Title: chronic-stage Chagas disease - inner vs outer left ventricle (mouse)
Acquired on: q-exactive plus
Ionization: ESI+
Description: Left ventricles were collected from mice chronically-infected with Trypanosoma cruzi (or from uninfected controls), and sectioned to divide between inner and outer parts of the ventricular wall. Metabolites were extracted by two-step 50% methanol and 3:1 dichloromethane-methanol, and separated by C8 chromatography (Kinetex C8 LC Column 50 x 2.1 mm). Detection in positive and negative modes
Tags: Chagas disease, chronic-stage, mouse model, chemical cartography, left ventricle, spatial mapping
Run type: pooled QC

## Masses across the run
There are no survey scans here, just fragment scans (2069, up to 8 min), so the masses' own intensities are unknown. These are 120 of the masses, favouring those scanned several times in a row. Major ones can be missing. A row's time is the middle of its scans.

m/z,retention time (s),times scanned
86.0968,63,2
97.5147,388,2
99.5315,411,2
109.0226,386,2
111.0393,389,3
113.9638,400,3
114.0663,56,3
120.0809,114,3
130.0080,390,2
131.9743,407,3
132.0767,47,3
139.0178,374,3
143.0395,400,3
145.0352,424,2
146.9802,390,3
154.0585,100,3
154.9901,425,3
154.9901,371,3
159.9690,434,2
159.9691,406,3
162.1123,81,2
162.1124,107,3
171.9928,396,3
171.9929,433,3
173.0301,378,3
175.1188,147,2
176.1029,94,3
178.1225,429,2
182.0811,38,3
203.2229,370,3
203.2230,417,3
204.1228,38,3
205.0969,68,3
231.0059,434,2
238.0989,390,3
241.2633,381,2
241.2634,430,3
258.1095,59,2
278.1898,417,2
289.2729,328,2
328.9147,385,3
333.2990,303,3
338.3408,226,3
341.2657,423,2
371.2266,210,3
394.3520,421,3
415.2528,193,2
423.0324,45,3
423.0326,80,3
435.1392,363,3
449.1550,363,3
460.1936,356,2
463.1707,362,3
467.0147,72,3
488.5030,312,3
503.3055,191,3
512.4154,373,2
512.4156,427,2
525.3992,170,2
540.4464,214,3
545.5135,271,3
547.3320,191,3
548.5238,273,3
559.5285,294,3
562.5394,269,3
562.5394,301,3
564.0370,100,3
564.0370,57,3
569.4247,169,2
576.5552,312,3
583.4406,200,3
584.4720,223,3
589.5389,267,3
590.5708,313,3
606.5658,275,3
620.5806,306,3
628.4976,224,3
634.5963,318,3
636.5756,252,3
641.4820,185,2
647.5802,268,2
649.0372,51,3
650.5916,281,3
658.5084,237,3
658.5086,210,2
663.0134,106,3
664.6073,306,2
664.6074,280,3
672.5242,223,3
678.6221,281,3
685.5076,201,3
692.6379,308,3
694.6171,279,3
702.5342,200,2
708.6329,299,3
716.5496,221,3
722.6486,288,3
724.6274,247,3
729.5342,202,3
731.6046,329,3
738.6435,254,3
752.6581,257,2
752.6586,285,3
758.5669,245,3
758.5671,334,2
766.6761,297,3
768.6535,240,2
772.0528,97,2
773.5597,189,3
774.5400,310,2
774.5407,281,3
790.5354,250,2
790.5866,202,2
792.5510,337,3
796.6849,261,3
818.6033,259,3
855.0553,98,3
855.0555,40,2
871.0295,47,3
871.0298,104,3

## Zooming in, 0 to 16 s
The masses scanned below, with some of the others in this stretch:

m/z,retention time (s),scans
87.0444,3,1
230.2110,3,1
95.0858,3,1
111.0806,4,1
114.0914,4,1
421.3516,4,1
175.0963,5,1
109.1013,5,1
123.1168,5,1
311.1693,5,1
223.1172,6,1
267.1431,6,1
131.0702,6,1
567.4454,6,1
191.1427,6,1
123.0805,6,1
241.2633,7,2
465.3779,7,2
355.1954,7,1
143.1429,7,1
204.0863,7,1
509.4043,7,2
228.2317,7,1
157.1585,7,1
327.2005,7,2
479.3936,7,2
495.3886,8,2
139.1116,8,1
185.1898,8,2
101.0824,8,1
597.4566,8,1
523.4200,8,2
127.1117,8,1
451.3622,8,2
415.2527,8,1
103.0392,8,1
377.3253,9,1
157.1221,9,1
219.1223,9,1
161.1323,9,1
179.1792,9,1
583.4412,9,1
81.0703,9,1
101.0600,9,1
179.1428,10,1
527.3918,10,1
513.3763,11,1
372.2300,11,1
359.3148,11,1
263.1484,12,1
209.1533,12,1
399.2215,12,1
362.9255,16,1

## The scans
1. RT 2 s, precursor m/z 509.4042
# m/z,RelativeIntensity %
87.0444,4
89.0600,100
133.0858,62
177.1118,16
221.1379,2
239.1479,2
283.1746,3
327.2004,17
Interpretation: C27H57O8+; most likely C27H56O8 as [M+H]+. No structure assigned.
Structure candidates for C27H56O8 [M+H]+, most likely first: CCCCCCCCCCCCCOCCOCCOCCOCCOCCOCCOCCO 0.17; CCCCCCCCCCCC(C)OCCOCCOCCOCCOCCOCCOCCO (in silico) 0.08; CC(C)CCCCCCCCCCOCCOCCOCCOCCOCCOCCOCCO 0.04; not listed 0.71
Peak formulas, by exact mass: m/z 87.0444 C4H7O2+; m/z 327.2004 C14H31O8+

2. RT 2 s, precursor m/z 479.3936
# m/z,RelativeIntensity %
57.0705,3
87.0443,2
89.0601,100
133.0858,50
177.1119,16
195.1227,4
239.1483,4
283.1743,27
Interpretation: C26H55O7+; most likely C26H54O7 as [M+H]+. No structure assigned. Class: Organooxygen compounds.
Structure candidates for C26H54O7 [M+H]+, most likely first: 3,6,9,12,15,18-Hexaoxadotriacontan-1-ol, CCCCCCCCCCCCCCOCCOCCOCCOCCOCCOCCO 0.29; CCCCCCCCCCCCC(C)OCCOCCOCCOCCOCCOCCO (in silico) 0.05; not listed 0.66
Peak formulas, by exact mass: m/z 239.1483 C10H23O6+; m/z 283.1743 C12H27O7+

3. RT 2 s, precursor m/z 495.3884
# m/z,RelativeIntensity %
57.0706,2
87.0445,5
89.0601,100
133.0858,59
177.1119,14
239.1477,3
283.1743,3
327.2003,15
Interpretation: Level 3: related to the [M+H]+ ion of Laureth-5, CCCCCCCCCCCCOCCOCCOCCOCCOCCO, with +C4H8O2 (+88.0524 Da). Formula C26H54O8, [M+H]+. The scaffold is a hypothesis.
Peak formulas, by exact mass: m/z 57.0706 C4H9+; m/z 89.0601 C4H9O2+; m/z 283.1743 C12H27O7+; m/z 327.2003 C14H31O8+

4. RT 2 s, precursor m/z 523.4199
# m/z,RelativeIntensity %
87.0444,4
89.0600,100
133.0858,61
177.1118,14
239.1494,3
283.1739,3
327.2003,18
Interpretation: C28H59O8+; most likely C28H58O8 as [M+H]+. No structure assigned.
Structure candidates for C28H58O8 [M+H]+, most likely first: CCCCCCCCCCCCCCOCCOCCOCCOCCOCCOCCOCCO 0.23; CCCCCCCCCCCCC(C)OCCOCCOCCOCCOCCOCCOCCO (in silico) 0.04; not listed 0.73
Peak formulas, by exact mass: m/z 327.2003 C14H31O8+

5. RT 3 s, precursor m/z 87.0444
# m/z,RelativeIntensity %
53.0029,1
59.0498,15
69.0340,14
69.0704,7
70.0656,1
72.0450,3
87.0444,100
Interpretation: C4H7O2+; most likely C4H6O2 as [M+H]+. No structure assigned.
Peak formulas, by exact mass: m/z 53.0029 C3HO+; m/z 59.0498 C3H7O+; m/z 69.0340 C4H5O+; m/z 87.0444 precursor

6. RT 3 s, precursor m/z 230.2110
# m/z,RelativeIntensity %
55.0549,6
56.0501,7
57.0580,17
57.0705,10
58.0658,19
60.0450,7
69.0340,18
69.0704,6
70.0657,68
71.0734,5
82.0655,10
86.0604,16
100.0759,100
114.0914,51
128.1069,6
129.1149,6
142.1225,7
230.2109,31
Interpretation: C13H28NO2+; most likely C13H27NO2 as [M+H]+. No structure assigned.
Peak formulas, by exact mass: m/z 55.0549 C4H7+; m/z 56.0501 C3H6N+; m/z 57.0705 C4H9+; m/z 58.0658 C3H8N+; m/z 60.0450 C2H6NO+; m/z 69.0340 C4H5O+; m/z 69.0704 C5H9+; m/z 70.0657 C4H8N+; m/z 82.0655 C5H8N+; m/z 86.0604 C4H8NO+; m/z 100.0759 C5H10NO+; m/z 114.0914 C6H12NO+; m/z 128.1069 C7H14NO+; m/z 142.1225 C8H16NO+; m/z 230.2109 precursor

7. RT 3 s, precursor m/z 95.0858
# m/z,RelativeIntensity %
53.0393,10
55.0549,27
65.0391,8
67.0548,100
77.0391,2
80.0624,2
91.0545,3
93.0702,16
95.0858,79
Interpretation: The ion is C7H11+.
Peak formulas, by exact mass: m/z 53.0393 C4H5+; m/z 55.0549 C4H7+; m/z 65.0391 C5H5+; m/z 67.0548 C5H7+; m/z 95.0858 precursor

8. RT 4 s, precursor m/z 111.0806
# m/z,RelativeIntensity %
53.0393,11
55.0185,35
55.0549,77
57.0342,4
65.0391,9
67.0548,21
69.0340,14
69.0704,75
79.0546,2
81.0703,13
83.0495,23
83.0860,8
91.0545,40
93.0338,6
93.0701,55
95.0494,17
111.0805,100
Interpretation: The ion is C7H11O+. May be an in-source fragment.
Peak formulas, by exact mass: m/z 53.0393 C4H5+; m/z 55.0185 C3H3O+; m/z 55.0549 C4H7+; m/z 57.0342 C3H5O+; m/z 65.0391 C5H5+; m/z 67.0548 C5H7+; m/z 69.0340 C4H5O+; m/z 69.0704 C5H9+; m/z 81.0703 C6H9+; m/z 83.0495 C5H7O+; m/z 83.0860 C6H11+; m/z 93.0701 C7H9+; m/z 95.0494 C6H7O+; m/z 111.0805 precursor

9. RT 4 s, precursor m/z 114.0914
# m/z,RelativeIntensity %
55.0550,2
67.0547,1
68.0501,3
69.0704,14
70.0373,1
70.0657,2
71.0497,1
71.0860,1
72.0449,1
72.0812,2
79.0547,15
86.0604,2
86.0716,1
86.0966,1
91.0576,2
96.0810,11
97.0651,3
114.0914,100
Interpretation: The ion is C6H12NO+.
Peak formulas, by exact mass: m/z 55.0550 C4H7+; m/z 67.0547 C5H7+; m/z 68.0501 C4H6N+; m/z 69.0704 C5H9+; m/z 70.0657 C4H8N+; m/z 71.0497 C4H7O+; m/z 71.0860 C5H11+; m/z 72.0449 C3H6NO+; m/z 72.0812 C4H10N+; m/z 79.0547 C6H7+; m/z 86.0604 C4H8NO+; m/z 86.0966 C5H12N+; m/z 96.0810 C6H10N+; m/z 97.0651 C6H9O+; m/z 114.0914 precursor

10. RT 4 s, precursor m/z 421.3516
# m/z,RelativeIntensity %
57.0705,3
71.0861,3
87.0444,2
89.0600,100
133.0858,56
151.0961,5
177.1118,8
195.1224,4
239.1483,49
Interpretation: C23H49O6+; most likely C23H48O6 as [M+H]+. No structure assigned.
Structure candidates for C23H48O6 [M+H]+, most likely first: 2-[2-[2-[2-(2-tridecoxyethoxy)ethoxy]ethoxy]ethoxy]ethanol, CCCCCCCCCCCCCOCCOCCOCCOCCOCCO 0.16; CCCCCCCCCCCC(C)OCCOCCOCCOCCOCCO (in silico) 0.08; not listed 0.76
Peak formulas, by exact mass: m/z 151.0961 C6H15O4+; m/z 195.1224 C8H19O5+; m/z 239.1483 C10H23O6+

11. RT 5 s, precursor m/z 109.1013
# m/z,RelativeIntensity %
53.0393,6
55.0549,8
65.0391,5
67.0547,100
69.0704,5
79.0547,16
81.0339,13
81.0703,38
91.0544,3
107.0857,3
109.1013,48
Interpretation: The ion is C8H13+.
Peak formulas, by exact mass: m/z 53.0393 C4H5+; m/z 55.0549 C4H7+; m/z 65.0391 C5H5+; m/z 67.0547 C5H7+; m/z 69.0704 C5H9+; m/z 79.0547 C6H7+; m/z 81.0703 C6H9+; m/z 109.1013 precursor

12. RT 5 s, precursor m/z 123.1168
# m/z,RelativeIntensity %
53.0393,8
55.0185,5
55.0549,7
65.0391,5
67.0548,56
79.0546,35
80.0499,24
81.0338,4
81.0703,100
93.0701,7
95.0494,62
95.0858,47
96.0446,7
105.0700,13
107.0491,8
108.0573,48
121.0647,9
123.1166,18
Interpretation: The ion is C9H15+.
Peak formulas, by exact mass: m/z 53.0393 C4H5+; m/z 55.0549 C4H7+; m/z 65.0391 C5H5+; m/z 67.0548 C5H7+; m/z 79.0546 C6H7+; m/z 81.0703 C6H9+; m/z 93.0701 C7H9+; m/z 95.0858 C7H11+; m/z 123.1166 precursor

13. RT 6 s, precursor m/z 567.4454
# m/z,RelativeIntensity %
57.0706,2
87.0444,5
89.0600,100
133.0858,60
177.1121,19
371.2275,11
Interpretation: C30H63O9+; most likely C30H62O9 as [M+H]+. No structure assigned.
Peak formulas, by exact mass: m/z 87.0444 C4H7O2+; m/z 89.0600 C4H9O2+; m/z 371.2275 C16H35O9+

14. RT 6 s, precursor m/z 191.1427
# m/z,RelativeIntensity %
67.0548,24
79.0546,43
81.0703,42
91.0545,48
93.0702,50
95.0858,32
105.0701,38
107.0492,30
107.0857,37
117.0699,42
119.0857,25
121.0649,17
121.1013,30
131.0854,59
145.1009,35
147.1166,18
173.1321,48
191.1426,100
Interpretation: The ion is C13H19O+.
Peak formulas, by exact mass: m/z 67.0548 C5H7+; m/z 79.0546 C6H7+; m/z 81.0703 C6H9+; m/z 91.0545 C7H7+; m/z 93.0702 C7H9+; m/z 95.0858 C7H11+; m/z 105.0701 C8H9+; m/z 107.0492 C7H7O+; m/z 107.0857 C8H11+; m/z 117.0699 C9H9+; m/z 119.0857 C9H11+; m/z 121.0649 C8H9O+; m/z 121.1013 C9H13+; m/z 131.0854 C10H11+; m/z 145.1009 C11H13+; m/z 147.1166 C11H15+; m/z 173.1321 C13H17+; m/z 191.1426 precursor

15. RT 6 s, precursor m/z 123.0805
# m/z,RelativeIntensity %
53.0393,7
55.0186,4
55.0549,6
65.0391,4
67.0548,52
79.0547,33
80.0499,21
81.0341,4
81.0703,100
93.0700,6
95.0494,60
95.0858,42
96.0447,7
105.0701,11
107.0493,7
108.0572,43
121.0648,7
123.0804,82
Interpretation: The ion is C8H11O+.
Peak formulas, by exact mass: m/z 53.0393 C4H5+; m/z 55.0549 C4H7+; m/z 67.0548 C5H7+; m/z 79.0547 C6H7+; m/z 81.0341 C5H5O+; m/z 81.0703 C6H9+; m/z 93.0700 C7H9+; m/z 95.0494 C6H7O+; m/z 95.0858 C7H11+; m/z 105.0701 C8H9+; m/z 107.0493 C7H7O+; m/z 108.0572 C7H8O+•; m/z 123.0804 precursor

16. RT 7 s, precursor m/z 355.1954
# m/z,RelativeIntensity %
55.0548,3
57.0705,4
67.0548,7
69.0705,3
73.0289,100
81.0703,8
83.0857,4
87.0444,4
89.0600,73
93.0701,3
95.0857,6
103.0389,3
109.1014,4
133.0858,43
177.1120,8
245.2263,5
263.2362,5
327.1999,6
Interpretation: C15H31O9+; most likely C15H30O9 as [M+H]+. No structure assigned.
Structure candidates for C15H30O9 [M+H]+, most likely first: O=COCCOCCOCCOCCOCCOCCOCCO (in silico) 0.22; not listed 0.78
Peak formulas, by exact mass: m/z 67.0548 C5H7+; m/z 73.0289 C3H5O2+; m/z 81.0703 C6H9+; m/z 83.0857 C6H11+; m/z 89.0600 C4H9O2+; m/z 95.0857 C7H11+

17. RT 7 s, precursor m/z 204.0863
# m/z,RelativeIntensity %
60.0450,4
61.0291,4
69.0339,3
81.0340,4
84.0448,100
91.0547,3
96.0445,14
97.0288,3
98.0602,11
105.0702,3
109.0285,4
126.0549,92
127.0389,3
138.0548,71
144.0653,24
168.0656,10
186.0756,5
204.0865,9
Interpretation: [M+H-H2O]+ of N-acetylglucosamine (C8H15NO6); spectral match. CC(=O)NC1C(O)OC(CO)C(O)C1O Could also be N-Acetyl-D-Mannosamine (CC(=O)NC(C=O)C(O)C(O)C(O)CO).
Peak formulas, by exact mass: m/z 60.0450 C2H6NO+; m/z 61.0291 C2H5O2+; m/z 69.0339 C4H5O+; m/z 81.0340 C5H5O+; m/z 84.0448 C4H6NO+; m/z 96.0445 C5H6NO+; m/z 97.0288 C5H5O2+; m/z 98.0602 C5H8NO+; m/z 109.0285 C6H5O2+; m/z 126.0549 C6H8NO2+; m/z 127.0389 C6H7O3+; m/z 138.0548 C7H8NO2+; m/z 144.0653 C6H10NO3+; m/z 168.0656 C8H10NO3+; m/z 186.0756 C8H12NO4+; m/z 204.0865 precursor

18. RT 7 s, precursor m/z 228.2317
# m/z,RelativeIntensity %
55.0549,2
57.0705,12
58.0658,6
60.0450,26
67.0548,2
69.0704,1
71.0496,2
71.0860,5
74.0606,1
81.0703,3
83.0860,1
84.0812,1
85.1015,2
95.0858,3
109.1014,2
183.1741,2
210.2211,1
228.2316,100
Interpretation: The ion is C14H30NO+.
Peak formulas, by exact mass: m/z 55.0549 C4H7+; m/z 57.0705 C4H9+; m/z 58.0658 C3H8N+; m/z 60.0450 C2H6NO+; m/z 67.0548 C5H7+; m/z 69.0704 C5H9+; m/z 71.0496 C4H7O+; m/z 71.0860 C5H11+; m/z 81.0703 C6H9+; m/z 83.0860 C6H11+; m/z 85.1015 C6H13+; m/z 95.0858 C7H11+; m/z 109.1014 C8H13+; m/z 183.1741 C12H23O+; m/z 210.2211 C14H28N+; m/z 228.2316 precursor

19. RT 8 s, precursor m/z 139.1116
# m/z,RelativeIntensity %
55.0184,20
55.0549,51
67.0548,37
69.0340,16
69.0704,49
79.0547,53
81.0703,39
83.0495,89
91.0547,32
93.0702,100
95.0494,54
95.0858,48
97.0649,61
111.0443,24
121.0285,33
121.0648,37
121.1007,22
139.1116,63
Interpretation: The ion is C9H15O+.
Peak formulas, by exact mass: m/z 55.0184 C3H3O+; m/z 55.0549 C4H7+; m/z 67.0548 C5H7+; m/z 69.0340 C4H5O+; m/z 69.0704 C5H9+; m/z 79.0547 C6H7+; m/z 81.0703 C6H9+; m/z 83.0495 C5H7O+; m/z 91.0547 C7H7+; m/z 93.0702 C7H9+; m/z 95.0494 C6H7O+; m/z 95.0858 C7H11+; m/z 97.0649 C6H9O+; m/z 121.1007 C9H13+; m/z 139.1116 precursor

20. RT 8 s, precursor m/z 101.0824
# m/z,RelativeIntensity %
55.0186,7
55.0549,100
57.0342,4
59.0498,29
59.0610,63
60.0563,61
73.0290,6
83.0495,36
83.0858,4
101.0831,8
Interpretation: The ion is C3H9N4+. Much of the strong signal is not assigned to this ion.

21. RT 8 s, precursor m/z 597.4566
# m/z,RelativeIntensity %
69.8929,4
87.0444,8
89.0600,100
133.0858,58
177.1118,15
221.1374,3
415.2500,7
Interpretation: C31H65O10+; most likely C31H64O10 as [M+H]+. No structure assigned.
Structure candidates for C31H64O10 [M+H]+, most likely first: CCCCCCCCCCCCCOCCOCCOCCOCCOCCOCCOCCOCCOCCO 0.15; not listed 0.85
Peak formulas, by exact mass: m/z 87.0444 C4H7O2+; m/z 89.0600 C4H9O2+

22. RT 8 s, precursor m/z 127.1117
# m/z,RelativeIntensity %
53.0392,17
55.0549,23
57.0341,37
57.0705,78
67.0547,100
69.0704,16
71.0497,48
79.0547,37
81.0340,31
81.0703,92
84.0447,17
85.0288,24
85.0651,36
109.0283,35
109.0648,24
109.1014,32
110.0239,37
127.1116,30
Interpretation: C8H15O+; most likely C8H14O as [M+H]+. No structure assigned.
Structure candidates for C8H14O [M+H]+, most likely first: Oct-1-en-3-one, C=CC(=O)CCCCC 0.27; 3-ethenylhex-1-en-3-ol, C=CC(O)(C=C)CCC 0.05; octa-1,5-dien-4-ol, C=CCC(O)C=CCC 0.04; 4-methylhepta-1,6-dien-4-ol, C=CCC(C)(O)CC=C 0.04; not listed 0.60
Peak formulas, by exact mass: m/z 53.0392 C4H5+; m/z 55.0549 C4H7+; m/z 57.0341 C3H5O+; m/z 57.0705 C4H9+; m/z 67.0547 C5H7+; m/z 69.0704 C5H9+; m/z 71.0497 C4H7O+; m/z 79.0547 C6H7+; m/z 81.0703 C6H9+; m/z 85.0651 C5H9O+; m/z 109.1014 C8H13+; m/z 127.1116 precursor

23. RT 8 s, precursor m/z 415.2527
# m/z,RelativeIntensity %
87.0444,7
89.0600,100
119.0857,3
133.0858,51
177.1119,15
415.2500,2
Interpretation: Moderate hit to Nonaethylene glycol, C(COCCOCCO)OCCOCCOCCOCCOCCOCCO; C18H38O10 as [M+H]+. The formula is firmer than the structure.
Peak formulas, by exact mass: m/z 87.0444 C4H7O2+; m/z 89.0600 C4H9O2+; m/z 415.2500 precursor

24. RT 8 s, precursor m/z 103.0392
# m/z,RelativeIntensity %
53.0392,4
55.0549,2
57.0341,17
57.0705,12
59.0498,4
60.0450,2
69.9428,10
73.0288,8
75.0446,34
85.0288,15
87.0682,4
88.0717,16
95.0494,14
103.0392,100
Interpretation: C4H7O3+; most likely C4H6O3 as [M+H]+. No structure assigned.
Structure candidates for C4H6O3 [M+H]+, most likely first: 2-Oxobutyric acid, CCC(=O)C(=O)O 0.12; 3-hydroxy-2-methoxyprop-2-enal, COC(C=O)=CO 0.10; Methyl pyruvate, COC(=O)C(C)=O 0.05; Acetoacetic acid, CC(=O)CC(=O)O 0.04; not listed 0.69
Peak formulas, by exact mass: m/z 57.0341 C3H5O+; m/z 59.0498 C3H7O+; m/z 73.0288 C3H5O2+; m/z 75.0446 C3H7O2+; m/z 85.0288 C4H5O2+; m/z 103.0392 precursor

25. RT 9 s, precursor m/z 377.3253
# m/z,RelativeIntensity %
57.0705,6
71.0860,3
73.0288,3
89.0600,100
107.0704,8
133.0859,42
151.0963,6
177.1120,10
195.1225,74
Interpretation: C21H45O5+; most likely C21H44O5 as [M+H]+. No structure assigned.
Structure candidates for C21H44O5 [M+H]+, most likely first: 2-[2-[2-(2-tridecoxyethoxy)ethoxy]ethoxy]ethanol, CCCCCCCCCCCCCOCCOCCOCCOCCO 0.46; 2-[2-[2-[2-(11-methyldodecoxy)ethoxy]ethoxy]ethoxy]ethanol, CC(C)CCCCCCCCCCOCCOCCOCCOCCO 0.03; not listed 0.51
Peak formulas, by exact mass: m/z 57.0705 C4H9+; m/z 107.0704 C4H11O3+; m/z 151.0963 C6H15O4+; m/z 195.1225 C8H19O5+

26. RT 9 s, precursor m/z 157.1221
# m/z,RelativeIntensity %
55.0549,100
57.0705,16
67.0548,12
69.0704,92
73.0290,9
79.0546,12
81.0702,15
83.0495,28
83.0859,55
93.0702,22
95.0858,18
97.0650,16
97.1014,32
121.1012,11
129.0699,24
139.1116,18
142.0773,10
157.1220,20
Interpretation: C9H17O2+; most likely C9H16O2 as [M+H]+. No structure assigned. Class: Lactones.
Structure candidates for C9H16O2 [M+H]+, most likely first: Hept-trans-2-en-1-yl acetate, CCCCC=CCOC(C)=O 0.07; hex-2-en-1-yl propanoate, CCCC=CCOC(=O)CC 0.06; Delta-nonalactone, CCCCC1CCCC(=O)O1 0.04; Allyl hexanoate, C=CCOC(=O)CCCCC 0.03; not listed 0.80
Peak formulas, by exact mass: m/z 55.0549 C4H7+; m/z 57.0705 C4H9+; m/z 67.0548 C5H7+; m/z 69.0704 C5H9+; m/z 73.0290 C3H5O2+; m/z 79.0546 C6H7+; m/z 81.0702 C6H9+; m/z 83.0495 C5H7O+; m/z 83.0859 C6H11+; m/z 93.0702 C7H9+; m/z 95.0858 C7H11+; m/z 97.0650 C6H9O+; m/z 97.1014 C7H13+; m/z 121.1012 C9H13+; m/z 139.1116 C9H15O+; m/z 157.1220 precursor

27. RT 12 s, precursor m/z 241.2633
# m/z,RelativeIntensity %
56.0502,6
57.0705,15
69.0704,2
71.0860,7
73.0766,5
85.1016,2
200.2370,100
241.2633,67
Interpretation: The ion is C15H33N2+.
Peak formulas, by exact mass: m/z 56.0502 C3H6N+; m/z 57.0705 C4H9+; m/z 71.0860 C5H11+; m/z 73.0766 C3H9N2+; m/z 200.2370 C13H30N+; m/z 241.2633 precursor

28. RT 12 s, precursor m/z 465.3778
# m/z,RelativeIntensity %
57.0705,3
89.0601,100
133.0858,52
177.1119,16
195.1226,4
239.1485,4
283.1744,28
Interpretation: C25H53O7+; most likely C25H52O7 as [M+H]+. No structure assigned.
Structure candidates for C25H52O7 [M+H]+, most likely first: CCCCCCCCCCCCCOCCOCCOCCOCCOCCOCCO 0.18; CCCCCCCCCCCC(C)OCCOCCOCCOCCOCCOCCO (in silico) 0.09; not listed 0.73
Peak formulas, by exact mass: m/z 283.1744 C12H27O7+

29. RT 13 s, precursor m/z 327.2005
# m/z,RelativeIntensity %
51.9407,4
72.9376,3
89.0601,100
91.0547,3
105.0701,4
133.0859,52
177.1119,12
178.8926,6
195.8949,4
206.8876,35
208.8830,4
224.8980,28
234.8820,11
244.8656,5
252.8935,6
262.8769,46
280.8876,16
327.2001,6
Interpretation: heptaethylene glycol, OCCOCCOCCOCCOCCOCCOCCO or a close isomer (C14H30O8, [M+H]+). Class: Organooxygen compounds.
Structure candidates for C14H30O8 [M+H]+, most likely first: heptaethylene glycol, OCCOCCOCCOCCOCCOCCOCCO 0.31; not listed 0.69
Peak formulas, by exact mass: m/z 89.0601 C4H9O2+; m/z 327.2001 precursor

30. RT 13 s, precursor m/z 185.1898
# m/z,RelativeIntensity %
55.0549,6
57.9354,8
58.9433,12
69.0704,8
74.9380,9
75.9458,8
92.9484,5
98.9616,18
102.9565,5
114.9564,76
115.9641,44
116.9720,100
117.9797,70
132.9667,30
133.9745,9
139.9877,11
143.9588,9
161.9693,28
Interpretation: Likely inorganic or metal-containing ion.

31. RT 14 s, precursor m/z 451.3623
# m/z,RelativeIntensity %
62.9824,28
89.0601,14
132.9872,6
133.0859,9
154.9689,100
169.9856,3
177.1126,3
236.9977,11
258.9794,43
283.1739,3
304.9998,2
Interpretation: The ion is C24H51O7+. A better scan would help confirm this. Much of the strong signal is not assigned to this ion.

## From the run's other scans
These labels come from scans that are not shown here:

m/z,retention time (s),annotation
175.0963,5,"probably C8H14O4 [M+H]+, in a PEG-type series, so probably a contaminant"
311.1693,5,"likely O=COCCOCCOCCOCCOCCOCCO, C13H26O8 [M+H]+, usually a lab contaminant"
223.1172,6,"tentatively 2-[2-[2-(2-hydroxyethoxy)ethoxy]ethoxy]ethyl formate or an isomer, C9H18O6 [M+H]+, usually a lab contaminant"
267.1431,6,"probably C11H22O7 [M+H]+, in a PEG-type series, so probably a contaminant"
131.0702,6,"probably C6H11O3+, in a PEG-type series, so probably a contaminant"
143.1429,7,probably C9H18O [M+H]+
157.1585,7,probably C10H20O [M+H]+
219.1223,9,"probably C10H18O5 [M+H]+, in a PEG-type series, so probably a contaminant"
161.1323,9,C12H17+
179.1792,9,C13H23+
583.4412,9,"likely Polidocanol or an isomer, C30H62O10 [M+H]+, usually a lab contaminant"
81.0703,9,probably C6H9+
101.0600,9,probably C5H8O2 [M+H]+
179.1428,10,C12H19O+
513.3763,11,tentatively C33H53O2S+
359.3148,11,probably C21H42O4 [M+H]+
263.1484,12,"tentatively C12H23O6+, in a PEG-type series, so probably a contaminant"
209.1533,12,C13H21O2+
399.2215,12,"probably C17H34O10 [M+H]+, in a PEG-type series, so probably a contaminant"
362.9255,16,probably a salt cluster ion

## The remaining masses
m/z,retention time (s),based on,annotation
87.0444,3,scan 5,"probably C4H6O2 [M+H]+, in a PEG-type series, so probably a contaminant"
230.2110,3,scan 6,probably C13H27NO2 [M+H]+
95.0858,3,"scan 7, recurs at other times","C7H11+ (perhaps background, or a peak's tail)"
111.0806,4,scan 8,C7H11O+
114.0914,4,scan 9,C6H12NO+
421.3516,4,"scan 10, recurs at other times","probably C23H48O6 [M+H]+ (perhaps background, or a peak's tail)"
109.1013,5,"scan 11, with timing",probably [M+H-H2O]+ of the molecule that gives 127.1117 (C8H14O)
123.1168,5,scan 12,C9H15+
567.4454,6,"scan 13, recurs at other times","probably C30H62O9 [M+H]+ (perhaps background, or a peak's tail)"
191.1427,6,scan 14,C13H19O+
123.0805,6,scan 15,C8H11O+
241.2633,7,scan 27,C15H33N2+
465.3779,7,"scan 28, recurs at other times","probably C25H52O7 [M+H]+ (perhaps background, or a peak's tail)"
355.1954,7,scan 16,"probably C15H30O9 [M+H]+, in a PEG-type series, so probably a contaminant"
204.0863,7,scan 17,"putatively N-acetylglucosamine or an isomer, C8H15NO6 [M+H-H2O]+"
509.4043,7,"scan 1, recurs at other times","probably C27H56O8 [M+H]+ (perhaps background, or a peak's tail)"
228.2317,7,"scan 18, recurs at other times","C14H30NO+ (perhaps background, or a peak's tail)"
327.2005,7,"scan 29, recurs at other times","heptaethylene glycol or an isomer, C14H30O8 [M+H]+, usually a lab contaminant (perhaps background, or a peak's tail)"
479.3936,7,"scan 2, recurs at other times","probably C26H54O7 [M+H]+ (perhaps background, or a peak's tail)"
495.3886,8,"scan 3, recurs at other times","probably C26H54O8 [M+H]+ (perhaps background, or a peak's tail)"
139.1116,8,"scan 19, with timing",probably [M+H-H2O]+ of the molecule that gives 157.1221 (C9H16O2)
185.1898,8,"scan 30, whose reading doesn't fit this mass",not assigned
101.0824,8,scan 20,probably C3H9N4+ (the spectrum may be mixed)
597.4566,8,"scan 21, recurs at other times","probably C31H64O10 [M+H]+ (perhaps background, or a peak's tail)"
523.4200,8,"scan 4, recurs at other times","probably C28H58O8 [M+H]+ (perhaps background, or a peak's tail)"
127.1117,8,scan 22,probably C8H14O [M+H]+
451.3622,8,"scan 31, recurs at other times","probably C24H51O7+ (the spectrum may be mixed) (perhaps background, or a peak's tail)"
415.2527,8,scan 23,"tentatively Nonaethylene glycol or an isomer, C18H38O10 [M+H]+, usually a lab contaminant"
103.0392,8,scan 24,probably C4H6O3 [M+H]+
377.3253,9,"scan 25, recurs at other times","probably C21H44O5 [M+H]+ (perhaps background, or a peak's tail)"
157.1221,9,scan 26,probably C9H16O2 [M+H]+
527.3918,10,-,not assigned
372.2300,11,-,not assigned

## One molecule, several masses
- At 8 s, 2 masses probably come from one molecule, C8H14O: 127.1117 [M+H]+ and 109.1013 [M+H-H2O]+.
- At 9 s, 2 masses probably come from one molecule, C9H16O2: 157.1221 [M+H]+ and 139.1116 [M+H-H2O]+.